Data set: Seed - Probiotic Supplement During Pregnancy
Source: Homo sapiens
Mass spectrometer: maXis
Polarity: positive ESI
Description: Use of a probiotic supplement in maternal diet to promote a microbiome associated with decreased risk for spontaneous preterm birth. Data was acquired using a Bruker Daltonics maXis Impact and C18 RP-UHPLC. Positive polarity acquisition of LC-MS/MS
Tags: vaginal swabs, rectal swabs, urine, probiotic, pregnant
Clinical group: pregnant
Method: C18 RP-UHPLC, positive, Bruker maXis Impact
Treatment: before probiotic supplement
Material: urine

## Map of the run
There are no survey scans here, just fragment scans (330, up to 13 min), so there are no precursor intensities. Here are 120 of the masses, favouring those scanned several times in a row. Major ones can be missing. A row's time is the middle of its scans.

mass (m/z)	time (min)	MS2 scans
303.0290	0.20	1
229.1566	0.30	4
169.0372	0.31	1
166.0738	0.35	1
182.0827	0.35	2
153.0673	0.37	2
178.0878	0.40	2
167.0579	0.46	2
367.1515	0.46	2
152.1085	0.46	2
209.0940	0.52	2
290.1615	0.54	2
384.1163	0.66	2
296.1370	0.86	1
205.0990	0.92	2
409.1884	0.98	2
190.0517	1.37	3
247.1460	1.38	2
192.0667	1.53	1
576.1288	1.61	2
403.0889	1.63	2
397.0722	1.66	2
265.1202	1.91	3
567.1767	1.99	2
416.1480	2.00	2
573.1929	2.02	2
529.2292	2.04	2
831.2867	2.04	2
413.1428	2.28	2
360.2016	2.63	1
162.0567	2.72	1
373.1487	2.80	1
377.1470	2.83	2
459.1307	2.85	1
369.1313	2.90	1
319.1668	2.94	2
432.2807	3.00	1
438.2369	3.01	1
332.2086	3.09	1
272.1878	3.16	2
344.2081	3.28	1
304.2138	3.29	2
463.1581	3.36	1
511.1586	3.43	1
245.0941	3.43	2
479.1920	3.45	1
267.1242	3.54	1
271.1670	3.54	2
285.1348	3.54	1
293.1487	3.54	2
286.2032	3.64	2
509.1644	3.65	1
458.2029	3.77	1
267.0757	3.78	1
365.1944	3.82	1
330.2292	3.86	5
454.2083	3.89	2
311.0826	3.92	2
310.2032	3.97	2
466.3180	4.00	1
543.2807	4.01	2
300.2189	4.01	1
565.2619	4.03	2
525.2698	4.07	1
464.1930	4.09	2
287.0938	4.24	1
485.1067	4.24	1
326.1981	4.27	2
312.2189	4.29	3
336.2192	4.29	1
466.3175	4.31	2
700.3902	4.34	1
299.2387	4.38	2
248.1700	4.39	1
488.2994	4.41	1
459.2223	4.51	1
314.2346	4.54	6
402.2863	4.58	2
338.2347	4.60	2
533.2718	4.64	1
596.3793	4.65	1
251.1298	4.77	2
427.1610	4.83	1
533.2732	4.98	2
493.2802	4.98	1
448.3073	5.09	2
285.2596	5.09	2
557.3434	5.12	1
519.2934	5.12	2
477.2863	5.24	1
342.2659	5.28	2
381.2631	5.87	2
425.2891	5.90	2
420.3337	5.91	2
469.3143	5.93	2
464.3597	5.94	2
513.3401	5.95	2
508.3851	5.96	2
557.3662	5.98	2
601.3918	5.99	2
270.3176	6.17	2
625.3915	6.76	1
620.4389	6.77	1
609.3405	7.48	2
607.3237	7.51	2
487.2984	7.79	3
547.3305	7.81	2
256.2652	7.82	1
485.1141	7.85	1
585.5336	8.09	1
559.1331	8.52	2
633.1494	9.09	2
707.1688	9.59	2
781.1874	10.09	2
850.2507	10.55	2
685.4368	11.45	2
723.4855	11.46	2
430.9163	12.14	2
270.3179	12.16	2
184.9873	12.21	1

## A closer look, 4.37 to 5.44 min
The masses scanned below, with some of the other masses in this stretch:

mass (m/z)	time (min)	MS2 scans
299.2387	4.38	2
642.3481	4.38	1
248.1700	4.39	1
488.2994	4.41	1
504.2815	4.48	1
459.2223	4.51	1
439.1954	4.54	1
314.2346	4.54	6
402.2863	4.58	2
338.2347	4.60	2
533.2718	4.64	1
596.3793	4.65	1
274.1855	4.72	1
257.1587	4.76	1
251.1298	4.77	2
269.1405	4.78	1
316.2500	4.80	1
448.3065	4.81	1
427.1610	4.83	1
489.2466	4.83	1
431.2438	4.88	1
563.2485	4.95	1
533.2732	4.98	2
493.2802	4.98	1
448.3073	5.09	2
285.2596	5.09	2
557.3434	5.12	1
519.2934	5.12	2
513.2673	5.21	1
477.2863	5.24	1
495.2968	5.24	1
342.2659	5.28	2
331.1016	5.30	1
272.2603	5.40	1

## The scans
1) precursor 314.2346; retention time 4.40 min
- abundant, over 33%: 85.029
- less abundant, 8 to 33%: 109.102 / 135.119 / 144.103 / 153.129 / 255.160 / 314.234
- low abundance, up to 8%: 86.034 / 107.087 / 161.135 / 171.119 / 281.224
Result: [M+H]+ of CAR 10:1, C17H31NO4 (rule-based lipid annotation). The chain is known only by its carbons and double bonds.
Peak assignments:
- m/z 85.029 C4H5O2+
- m/z 107.087 C8H11+
- m/z 109.102 C8H13+
- m/z 135.119 C10H15+
- m/z 144.103 C7H14NO2+
- m/z 153.129 C10H17O+
- m/z 161.135 C12H17+
- m/z 171.119 C13H15+
- m/z 255.160 C14H23O4+
- m/z 314.234 C17H32NO4+ precursor

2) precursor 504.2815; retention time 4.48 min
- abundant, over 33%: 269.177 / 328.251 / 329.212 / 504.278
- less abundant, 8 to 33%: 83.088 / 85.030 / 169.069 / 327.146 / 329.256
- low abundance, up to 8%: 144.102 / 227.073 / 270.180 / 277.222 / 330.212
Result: Ranked ion formulas (unconfirmed): C28H42NO5S+, score 0.27. Neutral losses: C6H8O6 to 328.251. By mass alone: 83.088 C6H11+.

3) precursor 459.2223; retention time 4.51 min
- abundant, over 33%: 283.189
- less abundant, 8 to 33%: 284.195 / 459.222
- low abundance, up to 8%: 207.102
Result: Likely formula C20H36O10 ([M+Na]+, ion C20H36NaO10+). Confidence 0.96.
Peak assignments:
- m/z 283.189 C14H28NaO4+
- m/z 459.222 C20H36NaO10+ precursor

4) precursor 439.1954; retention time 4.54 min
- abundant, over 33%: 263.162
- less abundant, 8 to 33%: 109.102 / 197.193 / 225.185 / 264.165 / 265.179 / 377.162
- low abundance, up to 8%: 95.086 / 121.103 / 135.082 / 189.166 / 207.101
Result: Likely formula C20H32O9 ([M+Na]+, ion C20H32NaO9+). Another ion of the same compound would help confirm this. Confidence 0.80.
Peak assignments:
- m/z 121.103 C9H13+
- m/z 135.082 C9H11O+
- m/z 189.166 C14H21+
- m/z 197.193 C13H25O+
- m/z 207.101 C10H16NaO3+
- m/z 263.162 C14H24NaO3+

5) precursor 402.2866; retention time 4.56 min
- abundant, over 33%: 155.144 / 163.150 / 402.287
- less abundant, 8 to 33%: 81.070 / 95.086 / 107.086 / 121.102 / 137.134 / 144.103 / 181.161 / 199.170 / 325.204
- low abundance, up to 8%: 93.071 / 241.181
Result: Likely formula C21H39NO6 ([M+H]+, ion C21H40NO6+). Confidence 0.90.
Peak assignments:
- m/z 81.070 C6H9+
- m/z 93.071 C7H9+
- m/z 95.086 C7H11+
- m/z 107.086 C8H11+
- m/z 121.102 C9H13+
- m/z 137.134 C10H17+
- m/z 144.103 C7H14NO2+
- m/z 155.144 C10H19O+
- m/z 163.150 C12H19+
- m/z 181.161 C12H21O+
- m/z 199.170 C12H23O2+
- m/z 241.181 C14H25O3+
- m/z 325.204 C18H29O5+
- m/z 402.287 C21H40NO6+ precursor

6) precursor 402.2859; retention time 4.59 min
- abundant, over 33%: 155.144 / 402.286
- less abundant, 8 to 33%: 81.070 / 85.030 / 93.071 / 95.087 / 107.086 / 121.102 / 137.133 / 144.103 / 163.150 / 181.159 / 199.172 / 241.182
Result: Likely formula C21H39NO6 ([M+H]+, ion C21H40NO6+). Confidence 0.89.
Peak assignments:
- m/z 81.070 C6H9+
- m/z 85.030 C4H5O2+
- m/z 93.071 C7H9+
- m/z 95.087 C7H11+
- m/z 107.086 C8H11+
- m/z 121.102 C9H13+
- m/z 137.133 C10H17+
- m/z 144.103 C7H14NO2+
- m/z 155.144 C10H19O+
- m/z 163.150 C12H19+
- m/z 181.159 C12H21O+
- m/z 199.172 C12H23O2+
- m/z 241.182 C14H25O3+
- m/z 402.286 C21H40NO6+ precursor

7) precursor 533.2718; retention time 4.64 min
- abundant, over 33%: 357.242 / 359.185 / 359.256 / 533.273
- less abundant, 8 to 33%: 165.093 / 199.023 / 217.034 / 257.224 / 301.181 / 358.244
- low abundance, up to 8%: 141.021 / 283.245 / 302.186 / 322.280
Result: Likely formula C27H42O9 ([M+Na]+, ion C27H42NaO9+). Confidence 0.95. Class: Steroids and steroid derivatives.
Ranked candidates for C27H42O9 [M+Na]+:
- 17alpha-hydroxypregnanolone glucuronide, CC(=O)C1(O)CCC2C3CCC4CC(OC5OC(C(=O)O)C(O)C(O)C5O)CCC4(C)C3CCC21C 0.18
- CC12CCC(O)CC1CCC1C2CCC2(C)C(C(=O)COC3OC(C(=O)O)C(O)C(O)C3O)CCC12 0.06
- CC12CCC(OC3OC(C(=O)O)C(O)C(O)C3O)CC1CCC1C2CCC2(C)C(C(=O)CO)CCC12 0.04
- none of these 0.72
Peak assignments:
- m/z 141.021 C6H5O4+
- m/z 165.093 C10H13O2+
- m/z 357.242 C21H34NaO3+
- m/z 359.256 C21H36NaO3+
- m/z 533.273 C27H42NaO9+ precursor

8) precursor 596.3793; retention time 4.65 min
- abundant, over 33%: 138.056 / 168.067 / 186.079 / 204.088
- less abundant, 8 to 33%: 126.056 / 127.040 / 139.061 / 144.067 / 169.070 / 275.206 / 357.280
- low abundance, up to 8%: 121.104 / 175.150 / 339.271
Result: [M+H]+ of C32H53NO9; a weak lead is CC(=O)NC1C(OC2CC3C4CCC(C(C)CCC(=O)O)C4(C)CCC3C3(C)CCC(O)CC23)OC(CO)C(O)C1O or something close to it. Confidence 0.52. Class: Steroids and steroid derivatives.
Ranked candidates for C32H53NO9 [M+H]+:
- CC(=O)NC1C(OC2CC3C4CCC(C(C)CCC(=O)O)C4(C)CCC3C3(C)CCC(O)CC23)OC(CO)C(O)C1O 0.11
- CC(=O)NC1C(OC2CCC3(C)C(C2)CC(O)C2C3CCC3(C)C(C(C)CCC(=O)O)CCC23)OC(CO)C(O)C1O 0.08
- CC(=O)NC1C(OC2CC3CC(O)CCC3(C)C3CCC4(C)C(C(C)CCC(=O)O)CCC4C23)OC(CO)C(O)C1O 0.05
- CC(=O)NC1C(OC2CCC3(C)C(CCC4C3CC(O)C3(C)C(C(C)CCC(=O)O)CCC43)C2)OC(CO)C(O)C1O 0.05
- CC(=O)NC1C(OC2CCC3(C)C(C2)C(O)CC2C4CCC(C(C)CCC(=O)O)C4(C)CCC23)OC(CO)C(O)C1O 0.04
- none of these 0.67
Peak assignments:
- m/z 121.104 C9H13+
- m/z 126.056 C6H8NO2+
- m/z 127.040 C6H7O3+
- m/z 138.056 C7H8NO2+
- m/z 144.067 C6H10NO3+
- m/z 168.067 C8H10NO3+
- m/z 175.150 C13H19+
- m/z 186.079 C8H12NO4+
- m/z 204.088 C8H14NO5+
- m/z 339.271 C24H35O+
- m/z 357.280 C24H37O2+

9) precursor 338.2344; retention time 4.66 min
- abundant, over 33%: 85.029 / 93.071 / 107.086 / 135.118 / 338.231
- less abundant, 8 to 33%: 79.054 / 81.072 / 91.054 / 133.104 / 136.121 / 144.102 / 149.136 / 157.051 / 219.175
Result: Likely formula C17H33NO4 ([M+Na]+, ion C17H33NNaO4+). Another ion of the same compound would help confirm this. Confidence 0.79.
Peak assignments:
- m/z 81.072 C6H9+
- m/z 85.029 C4H5O2+
- m/z 93.071 C7H9+
- m/z 135.118 C10H15+
- m/z 144.102 C7H14NO2+
- m/z 157.051 C7H9O4+
- m/z 338.231 C17H33NNaO4+ precursor

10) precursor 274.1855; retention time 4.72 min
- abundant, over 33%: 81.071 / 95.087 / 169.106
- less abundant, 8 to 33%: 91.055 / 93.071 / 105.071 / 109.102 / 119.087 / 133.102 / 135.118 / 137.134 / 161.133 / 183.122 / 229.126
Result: Best ion formula, uncertain: C14H28NO2S+. Confidence 0.76.
Peak assignments:
- m/z 81.071 C6H9+
- m/z 91.055 C7H7+
- m/z 93.071 C7H9+
- m/z 95.087 C7H11+
- m/z 105.071 C8H9+
- m/z 109.102 C8H13+
- m/z 119.087 C9H11+
- m/z 133.102 C10H13+
- m/z 135.118 C10H15+
- m/z 137.134 C10H17+
- m/z 161.133 C12H17+
- m/z 169.106 C10H17S+
- m/z 183.122 C11H19S+
- m/z 229.126 C12H21O2S+

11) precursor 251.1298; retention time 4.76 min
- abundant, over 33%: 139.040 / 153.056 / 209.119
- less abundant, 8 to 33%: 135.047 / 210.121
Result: Likely formula C14H18O4 ([M+H]+, ion C14H19O4+). Confidence 0.79.
Peak assignments:
- m/z 135.047 C8H7O2+
- m/z 139.040 C7H7O3+
- m/z 153.056 C8H9O3+
- m/z 209.119 C12H17O3+

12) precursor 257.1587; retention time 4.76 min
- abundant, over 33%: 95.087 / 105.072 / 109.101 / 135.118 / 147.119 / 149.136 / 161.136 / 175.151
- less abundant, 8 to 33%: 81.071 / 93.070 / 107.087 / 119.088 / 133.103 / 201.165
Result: Best ion formula, uncertain: C14H25O2S+. Another ion of the same compound would help confirm this. Confidence 0.70.
Peak assignments:
- m/z 81.071 C6H9+
- m/z 93.070 C7H9+
- m/z 95.087 C7H11+
- m/z 105.072 C8H9+
- m/z 107.087 C8H11+
- m/z 109.101 C8H13+
- m/z 119.088 C9H11+
- m/z 133.103 C10H13+
- m/z 135.118 C10H15+
- m/z 147.119 C11H15+
- m/z 149.136 C11H17+
- m/z 175.151 C13H19+

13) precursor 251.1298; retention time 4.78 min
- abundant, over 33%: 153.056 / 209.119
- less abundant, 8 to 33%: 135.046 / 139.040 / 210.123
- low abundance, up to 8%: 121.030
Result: Likely formula C14H18O4 ([M+H]+, ion C14H19O4+). Confidence 0.79.
Peak assignments:
- m/z 121.030 C7H5O2+
- m/z 135.046 C8H7O2+
- m/z 139.040 C7H7O3+
- m/z 153.056 C8H9O3+
- m/z 209.119 C12H17O3+

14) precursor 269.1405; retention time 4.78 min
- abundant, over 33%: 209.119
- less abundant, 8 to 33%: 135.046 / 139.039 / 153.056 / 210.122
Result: Likely formula C14H20O5 ([M+H]+, ion C14H21O5+). Confidence 0.96.
Ranked candidates for C14H20O5 [M+H]+:
- CCCCCc1oc(CCC(=O)O)c(C(=O)O)c1C 0.59
- none of these 0.41
Peak assignments:
- m/z 135.046 C8H7O2+
- m/z 139.039 C7H7O3+
- m/z 153.056 C8H9O3+
- m/z 209.119 C12H17O3+

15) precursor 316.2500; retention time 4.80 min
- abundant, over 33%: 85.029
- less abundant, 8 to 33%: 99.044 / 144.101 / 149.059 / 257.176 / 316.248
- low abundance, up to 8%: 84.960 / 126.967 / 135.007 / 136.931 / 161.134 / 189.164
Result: The ion is C17H34NO4+. Confidence 1.00.
Peak assignments:
- m/z 85.029 C4H5O2+
- m/z 99.044 C5H7O2+
- m/z 161.134 C12H17+
- m/z 189.164 C14H21+
- m/z 257.176 C14H25O4+
- m/z 316.248 C17H34NO4+ precursor

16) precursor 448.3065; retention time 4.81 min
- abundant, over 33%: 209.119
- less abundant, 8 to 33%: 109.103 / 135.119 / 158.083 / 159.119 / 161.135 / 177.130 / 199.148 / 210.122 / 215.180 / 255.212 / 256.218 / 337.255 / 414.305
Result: Tentatively glycocholic acid, CC(CCC(=O)NCC(=O)O)C1CCC2C3C(O)CC4CC(O)CCC4(C)C3CC(O)C12C (C26H43NO6, [M+H-H2O]+). A better scan would help confirm this. Confidence 0.58.
Ranked candidates for C26H43NO6 [M+H-H2O]+:
- glycocholic acid, CC(CCC(=O)NCC(=O)O)C1CCC2C3C(O)CC4CC(O)CCC4(C)C3CC(O)C12C 0.58
- CC(CCC(=O)NCC(=O)O)C1CCC2C3(O)CCC4CC(O)CCC4(C)C3CC(O)C12C 0.03
- none of these 0.39
Peak assignments:
- m/z 109.103 C8H13+
- m/z 135.119 C10H15+
- m/z 158.083 C7H12NO3+
- m/z 159.119 C12H15+
- m/z 161.135 C12H17+
- m/z 177.130 C12H17O+
- m/z 199.148 C15H19+
- m/z 209.119 C12H17O3+
- m/z 215.180 C16H23+
- m/z 255.212 C19H27+
- m/z 337.255 C24H33O+

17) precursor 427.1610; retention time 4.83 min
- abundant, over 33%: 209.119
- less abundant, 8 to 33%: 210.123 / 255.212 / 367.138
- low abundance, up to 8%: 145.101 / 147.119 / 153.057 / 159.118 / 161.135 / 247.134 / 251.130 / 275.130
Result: The ion is C20H27O10+. Confidence 0.94.
Peak assignments:
- m/z 145.101 C11H13+
- m/z 147.119 C11H15+
- m/z 153.057 C8H9O3+
- m/z 159.118 C12H15+
- m/z 161.135 C12H17+
- m/z 209.119 C12H17O3+
- m/z 247.134 C15H19O3+
- m/z 251.130 C14H19O4+
- m/z 275.130 C16H19O4+
- m/z 367.138 C18H23O8+

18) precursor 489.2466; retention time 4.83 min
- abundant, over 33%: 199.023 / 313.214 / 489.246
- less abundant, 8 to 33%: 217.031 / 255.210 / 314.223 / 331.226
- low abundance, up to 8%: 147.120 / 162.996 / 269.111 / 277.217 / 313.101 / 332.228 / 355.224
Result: Likely Androsterone glucuronide, CC12CCC3C(CCC4CC(OC5OC(C(=O)O)C(O)C(O)C5O)CCC43C)C1CCC2=O or a close isomer (C25H38O8, [M+Na]+). Confidence 0.87.
Peak assignments:
- m/z 147.120 C11H15+
- m/z 313.214 C19H30NaO2+
- m/z 355.224 C21H32NaO3+
- m/z 489.246 C25H38NaO8+ precursor

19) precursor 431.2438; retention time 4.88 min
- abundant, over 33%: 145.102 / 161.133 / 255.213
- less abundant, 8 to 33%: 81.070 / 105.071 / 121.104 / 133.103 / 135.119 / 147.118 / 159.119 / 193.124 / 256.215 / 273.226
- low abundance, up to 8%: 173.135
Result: Likely Androsterone glucuronide, CC12CCC3C(CCC4CC(OC5OC(C(=O)O)C(O)C(O)C5O)CCC43C)C1CCC2=O or a close isomer (C25H38O8, [M+H-2H2O]+). Confidence 0.81.
Peak assignments:
- m/z 81.070 C6H9+
- m/z 105.071 C8H9+
- m/z 121.104 C9H13+
- m/z 133.103 C10H13+
- m/z 135.119 C10H15+
- m/z 145.102 C11H13+
- m/z 147.118 C11H15+
- m/z 159.119 C12H15+
- m/z 161.133 C12H17+
- m/z 173.135 C13H17+
- m/z 193.124 C12H17O2+
- m/z 255.213 C19H27+
- m/z 273.226 C19H29O+

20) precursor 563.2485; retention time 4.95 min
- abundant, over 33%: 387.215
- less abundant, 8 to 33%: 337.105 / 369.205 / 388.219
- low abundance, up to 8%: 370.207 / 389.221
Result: Likely formula C27H40O11 ([M+Na]+, ion C27H40NaO11+). Confidence 0.94.
Ranked candidates for C27H40O11 [M+Na]+:
- CC12CCC(OC3OC(C(=O)O)C(O)C(O)C3O)CC1CCC1C2C(=O)CC2(C)C1CCC2(O)C(=O)CO 0.14
- none of these 0.86
Peak assignments:
- m/z 387.215 C21H32NaO5+

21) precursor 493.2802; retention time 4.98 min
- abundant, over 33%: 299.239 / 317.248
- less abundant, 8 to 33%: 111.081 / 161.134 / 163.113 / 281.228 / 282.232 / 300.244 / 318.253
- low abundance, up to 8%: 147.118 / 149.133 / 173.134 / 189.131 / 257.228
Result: The ion is C27H41O8+. Confidence 0.99.
Peak assignments:
- m/z 111.081 C7H11O+
- m/z 147.118 C11H15+
- m/z 149.133 C11H17+
- m/z 161.134 C12H17+
- m/z 163.113 C11H15O+
- m/z 173.134 C13H17+
- m/z 189.131 C13H17O+
- m/z 257.228 C19H29+
- m/z 281.228 C21H29+
- m/z 299.239 C21H31O+
- m/z 317.248 C21H33O2+

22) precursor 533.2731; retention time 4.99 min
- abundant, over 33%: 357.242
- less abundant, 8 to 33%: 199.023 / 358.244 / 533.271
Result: Likely formula C27H42O9 ([M+Na]+, ion C27H42NaO9+). Confidence 0.89.
Ranked candidates for C27H42O9 [M+Na]+:
- 17alpha-hydroxypregnanolone glucuronide, CC(=O)C1(O)CCC2C3CCC4CC(OC5OC(C(=O)O)C(O)C(O)C5O)CCC4(C)C3CCC21C 0.08
- CC12CCC(O)CC1CCC1C2CCC2(C)C(C(=O)COC3OC(C(=O)O)C(O)C(O)C3O)CCC12 0.06
- none of these 0.86
Peak assignments:
- m/z 199.023 C6H8NaO6+
- m/z 357.242 C21H34NaO3+
- m/z 533.271 C27H42NaO9+ precursor

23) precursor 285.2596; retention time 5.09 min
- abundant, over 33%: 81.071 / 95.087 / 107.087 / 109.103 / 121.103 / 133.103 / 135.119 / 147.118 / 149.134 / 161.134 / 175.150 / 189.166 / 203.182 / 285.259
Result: The ion is C21H33+. Possibly formed in the source. Confidence 1.00.
Peak assignments:
- m/z 81.071 C6H9+
- m/z 95.087 C7H11+
- m/z 107.087 C8H11+
- m/z 109.103 C8H13+
- m/z 121.103 C9H13+
- m/z 133.103 C10H13+
- m/z 135.119 C10H15+
- m/z 147.118 C11H15+
- m/z 149.134 C11H17+
- m/z 161.134 C12H17+
- m/z 175.150 C13H19+
- m/z 189.166 C14H21+
- m/z 203.182 C15H23+
- m/z 285.259 C21H33+ precursor

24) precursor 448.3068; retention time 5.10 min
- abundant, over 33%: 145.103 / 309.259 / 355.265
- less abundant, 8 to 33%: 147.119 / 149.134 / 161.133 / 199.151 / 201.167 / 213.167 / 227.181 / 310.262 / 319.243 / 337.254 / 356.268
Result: The ion is C26H42NO5+. Confidence 1.00. Class: Steroids and steroid derivatives.
Peak assignments:
- m/z 145.103 C11H13+
- m/z 147.119 C11H15+
- m/z 149.134 C11H17+
- m/z 161.133 C12H17+
- m/z 199.151 C15H19+
- m/z 201.167 C15H21+
- m/z 213.167 C16H21+
- m/z 227.181 C17H23+
- m/z 309.259 C23H33+
- m/z 319.243 C24H31+
- m/z 337.254 C24H33O+
- m/z 355.265 C24H35O2+

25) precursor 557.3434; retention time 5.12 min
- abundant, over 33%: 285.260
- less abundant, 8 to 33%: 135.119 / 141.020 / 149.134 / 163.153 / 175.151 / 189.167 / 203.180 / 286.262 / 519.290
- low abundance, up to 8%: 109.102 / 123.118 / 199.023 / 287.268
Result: Likely formula C28H45NO9 ([M+NH4]+, ion C28H49N2O9+). Confidence 0.75. Class: Steroids and steroid derivatives.
Ranked candidates for C28H45NO9 [M+NH4]+:
- CC(OC1OC(C(=O)O)C(O)C(O)C1O)C1CCC2C3CCC4CC(OC(N)=O)CCC4(C)C3CCC12C (in silico) 0.07
- CC(OC(N)=O)C1CCC2C3CCC4CC(OC5OC(C(=O)O)C(O)C(O)C5O)CCC4(C)C3CCC12C (in silico) 0.03
- none of these 0.90
Peak assignments:
- m/z 109.102 C8H13+
- m/z 123.118 C9H15+
- m/z 135.119 C10H15+
- m/z 141.020 C6H5O4+
- m/z 149.134 C11H17+
- m/z 175.151 C13H19+
- m/z 189.167 C14H21+
- m/z 199.023 C3H7N2O8+
- m/z 203.180 C15H23+

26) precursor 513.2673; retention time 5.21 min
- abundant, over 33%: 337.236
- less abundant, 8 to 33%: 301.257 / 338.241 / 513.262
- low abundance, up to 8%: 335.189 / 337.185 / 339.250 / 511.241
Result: Likely formula C24H42O10 ([M+Na]+, ion C24H42NaO10+). Confidence 0.78. Class: Fatty Acyls.
Ranked candidates for C24H42O10 [M+Na]+:
- 10-Hydroxy-octadec-12Z-enoate-9-glucuronide, CCCCCC=CCC(O)C(CCCCCCCC(=O)O)OC1OC(C(=O)O)C(O)C(O)C1O 0.09
- 9-Hydroxy-10-O-glucuronoside-12Z-octadecenoate, CCCCCC=CCC(OC1OC(C(=O)O)C(O)C(O)C1O)C(O)CCCCCCCC(=O)O 0.07
- 12-Hydroxy-13-O-glucuronoside-octadec-9Z-enoate, CCCCCC(O)C(CC=CCCCCCCCC(=O)O)OC1OC(C(=O)O)C(O)C(O)C1O 0.06
- 12-O-Glucuronoside-13-hydroxyoctadec-9Z-enoate, CCCCCC(OC1OC(C(=O)O)C(O)C(O)C1O)C(O)CC=CCCCCCCCC(=O)O 0.06
- none of these 0.72
Peak assignments:
- m/z 301.257 C21H33O+
- m/z 335.189 C17H28NaO5+
- m/z 337.185 C15H29O8+
- m/z 337.236 C18H34NaO4+

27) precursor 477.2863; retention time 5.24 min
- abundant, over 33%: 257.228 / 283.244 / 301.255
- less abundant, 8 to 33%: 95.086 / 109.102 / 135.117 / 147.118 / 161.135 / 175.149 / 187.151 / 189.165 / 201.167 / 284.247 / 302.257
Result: Best ion formula, uncertain: C27H41O7+. Confidence 0.72.
Peak assignments:
- m/z 95.086 C7H11+
- m/z 109.102 C8H13+
- m/z 135.117 C10H15+
- m/z 147.118 C11H15+
- m/z 161.135 C12H17+
- m/z 175.149 C13H19+
- m/z 187.151 C14H19+
- m/z 189.165 C14H21+
- m/z 201.167 C15H21+
- m/z 257.228 C19H29+
- m/z 283.244 C21H31+
- m/z 301.255 C21H33O+

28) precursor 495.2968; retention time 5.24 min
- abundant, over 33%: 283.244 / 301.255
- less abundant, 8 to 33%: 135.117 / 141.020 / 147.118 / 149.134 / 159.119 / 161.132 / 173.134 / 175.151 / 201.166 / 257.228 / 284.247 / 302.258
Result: Likely formula C27H42O8 ([M+H]+, ion C27H43O8+). Confidence 0.76.
Ranked candidates for C27H42O8 [M+H]+:
- CC(=O)C1CCC2C3CCC4CC(OC5OC(C(=O)O)C(O)C(O)C5O)CCC4(C)C3CCC12C (in silico) 0.19
- none of these 0.81
Peak assignments:
- m/z 135.117 C10H15+
- m/z 141.020 C6H5O4+
- m/z 147.118 C11H15+
- m/z 149.134 C11H17+
- m/z 159.119 C12H15+
- m/z 173.134 C13H17+
- m/z 175.151 C13H19+
- m/z 201.166 C15H21+
- m/z 257.228 C19H29+
- m/z 283.244 C21H31+
- m/z 301.255 C21H33O+

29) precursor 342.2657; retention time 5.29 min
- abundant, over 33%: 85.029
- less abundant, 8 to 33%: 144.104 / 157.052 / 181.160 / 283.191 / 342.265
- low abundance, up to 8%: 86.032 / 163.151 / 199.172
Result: Lipid: CAR 12:1 (C19H35NO4, [M+H]+).
Peak assignments:
- m/z 85.029 C4H5O2+
- m/z 144.104 C7H14NO2+
- m/z 157.052 C7H9O4+
- m/z 163.151 C12H19+
- m/z 181.160 C12H21O+
- m/z 199.172 C12H23O2+
- m/z 283.191 C16H27O4+
- m/z 342.265 C19H36NO4+ precursor

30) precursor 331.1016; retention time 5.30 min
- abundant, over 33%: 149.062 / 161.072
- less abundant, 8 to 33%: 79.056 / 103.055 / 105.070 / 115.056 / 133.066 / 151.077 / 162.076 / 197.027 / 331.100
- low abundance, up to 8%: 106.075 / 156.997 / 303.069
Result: Likely 4,4'-Sulfonylbis[2-(prop-2-en-1-yl)phenol], C=CCc1cc(S(=O)(=O)c2ccc(O)c(CC=C)c2)ccc1O (C18H18O4S, [M+H]+). Confidence 0.79.
Ranked candidates for C18H18O4S [M+H]+:
- 4,4'-Sulfonylbis[2-(prop-2-en-1-yl)phenol], C=CCc1cc(S(=O)(=O)c2ccc(O)c(CC=C)c2)ccc1O 0.79
- 1-prop-2-enoxy-4-(4-prop-2-enoxyphenyl)sulfonylbenzene, C=CCOc1ccc(S(=O)(=O)c2ccc(OCC=C)cc2)cc1 0.12
- none of these 0.09
Peak assignments:
- m/z 79.056 C6H7+
- m/z 103.055 C8H7+
- m/z 105.070 C8H9+
- m/z 115.056 C9H7+
- m/z 133.066 C9H9O+
- m/z 149.062 C9H9O2+
- m/z 151.077 C9H11O2+
- m/z 156.997 C6H5O3S+
- m/z 303.069 C16H15O4S+
- m/z 331.100 C18H19O4S+ precursor

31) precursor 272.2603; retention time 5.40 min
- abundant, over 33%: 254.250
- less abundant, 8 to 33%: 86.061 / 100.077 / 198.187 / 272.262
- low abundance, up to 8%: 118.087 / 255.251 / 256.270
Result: Likely formula C16H33NO2 ([M+H]+, ion C16H34NO2+). Confidence 0.81.
Ranked candidates for C16H33NO2 [M+H]+:
- CCCCCCCCCCCCN1CCOC(O)C1 (in silico) 0.11
- none of these 0.89
Peak assignments:
- m/z 86.061 C4H8NO+
- m/z 100.077 C5H10NO+
- m/z 118.087 C5H12NO2+
- m/z 198.187 C12H24NO+
- m/z 254.250 C16H32NO+
- m/z 272.262 C16H34NO2+ precursor

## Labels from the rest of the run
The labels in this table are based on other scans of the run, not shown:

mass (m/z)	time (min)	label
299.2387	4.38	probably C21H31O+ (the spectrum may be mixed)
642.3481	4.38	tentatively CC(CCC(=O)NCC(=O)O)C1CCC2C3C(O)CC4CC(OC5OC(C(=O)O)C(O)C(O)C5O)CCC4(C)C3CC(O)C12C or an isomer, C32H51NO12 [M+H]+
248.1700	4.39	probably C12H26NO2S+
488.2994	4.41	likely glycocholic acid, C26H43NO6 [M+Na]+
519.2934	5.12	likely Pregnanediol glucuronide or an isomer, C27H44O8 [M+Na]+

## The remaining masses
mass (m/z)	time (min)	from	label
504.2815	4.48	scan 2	not assigned
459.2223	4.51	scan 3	probably C20H36O10 [M+Na]+
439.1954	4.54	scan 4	probably C20H32O9 [M+Na]+
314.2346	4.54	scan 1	CAR 10:1, C17H31NO4 [M+H]+
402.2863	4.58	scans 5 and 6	probably C21H39NO6 [M+H]+
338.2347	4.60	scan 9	probably C17H33NO4 [M+Na]+
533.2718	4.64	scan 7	probably C27H42O9 [M+Na]+
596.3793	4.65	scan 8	tentatively CC(=O)NC1C(OC2CC3C4CCC(C(C)CCC(=O)O)C4(C)CCC3C3(C)CCC(O)CC23)OC(CO)C(O)C1O or an isomer, C32H53NO9 [M+H]+
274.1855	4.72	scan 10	tentatively C14H28NO2S+
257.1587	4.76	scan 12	tentatively C14H25O2S+
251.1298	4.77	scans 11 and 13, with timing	probably [M+H-H2O]+ of the molecule that gives 269.1405 (C14H20O5)
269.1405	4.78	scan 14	probably C14H20O5 [M+H]+
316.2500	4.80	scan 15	C17H34NO4+
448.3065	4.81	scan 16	tentatively glycocholic acid, C26H43NO6 [M+H-H2O]+
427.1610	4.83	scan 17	C20H27O10+
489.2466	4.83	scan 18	likely Androsterone glucuronide or an isomer, C25H38O8 [M+Na]+
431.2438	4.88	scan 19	likely Androsterone glucuronide or an isomer, C25H38O8 [M+H-2H2O]+
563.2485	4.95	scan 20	probably C27H40O11 [M+Na]+
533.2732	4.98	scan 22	probably C27H42O9 [M+Na]+
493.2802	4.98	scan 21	C27H41O8+
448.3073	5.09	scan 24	C26H42NO5+
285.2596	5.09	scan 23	C21H33+
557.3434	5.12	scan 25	probably C28H45NO9 [M+NH4]+
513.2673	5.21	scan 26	probably C24H42O10 [M+Na]+
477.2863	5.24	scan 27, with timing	probably [M+H-H2O]+ of the molecule that gives 495.2968 (C27H42O8)
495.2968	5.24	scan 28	probably C27H42O8 [M+H]+
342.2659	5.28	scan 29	CAR 12:1, C19H35NO4 [M+H]+
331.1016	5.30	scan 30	likely 4,4'-Sulfonylbis[2-(prop-2-en-1-yl)phenol], C18H18O4S [M+H]+, usually a lab contaminant
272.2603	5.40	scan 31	probably C16H33NO2 [M+H]+

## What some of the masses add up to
- At 4.78 min, 2 masses probably come from one molecule, C14H20O5: 269.1405 [M+H]+ and 251.1298 [M+H-H2O]+.
- At 5.24 min, 2 masses probably come from one molecule, C27H42O8: 495.2968 [M+H]+ and 477.2863 [M+H-H2O]+.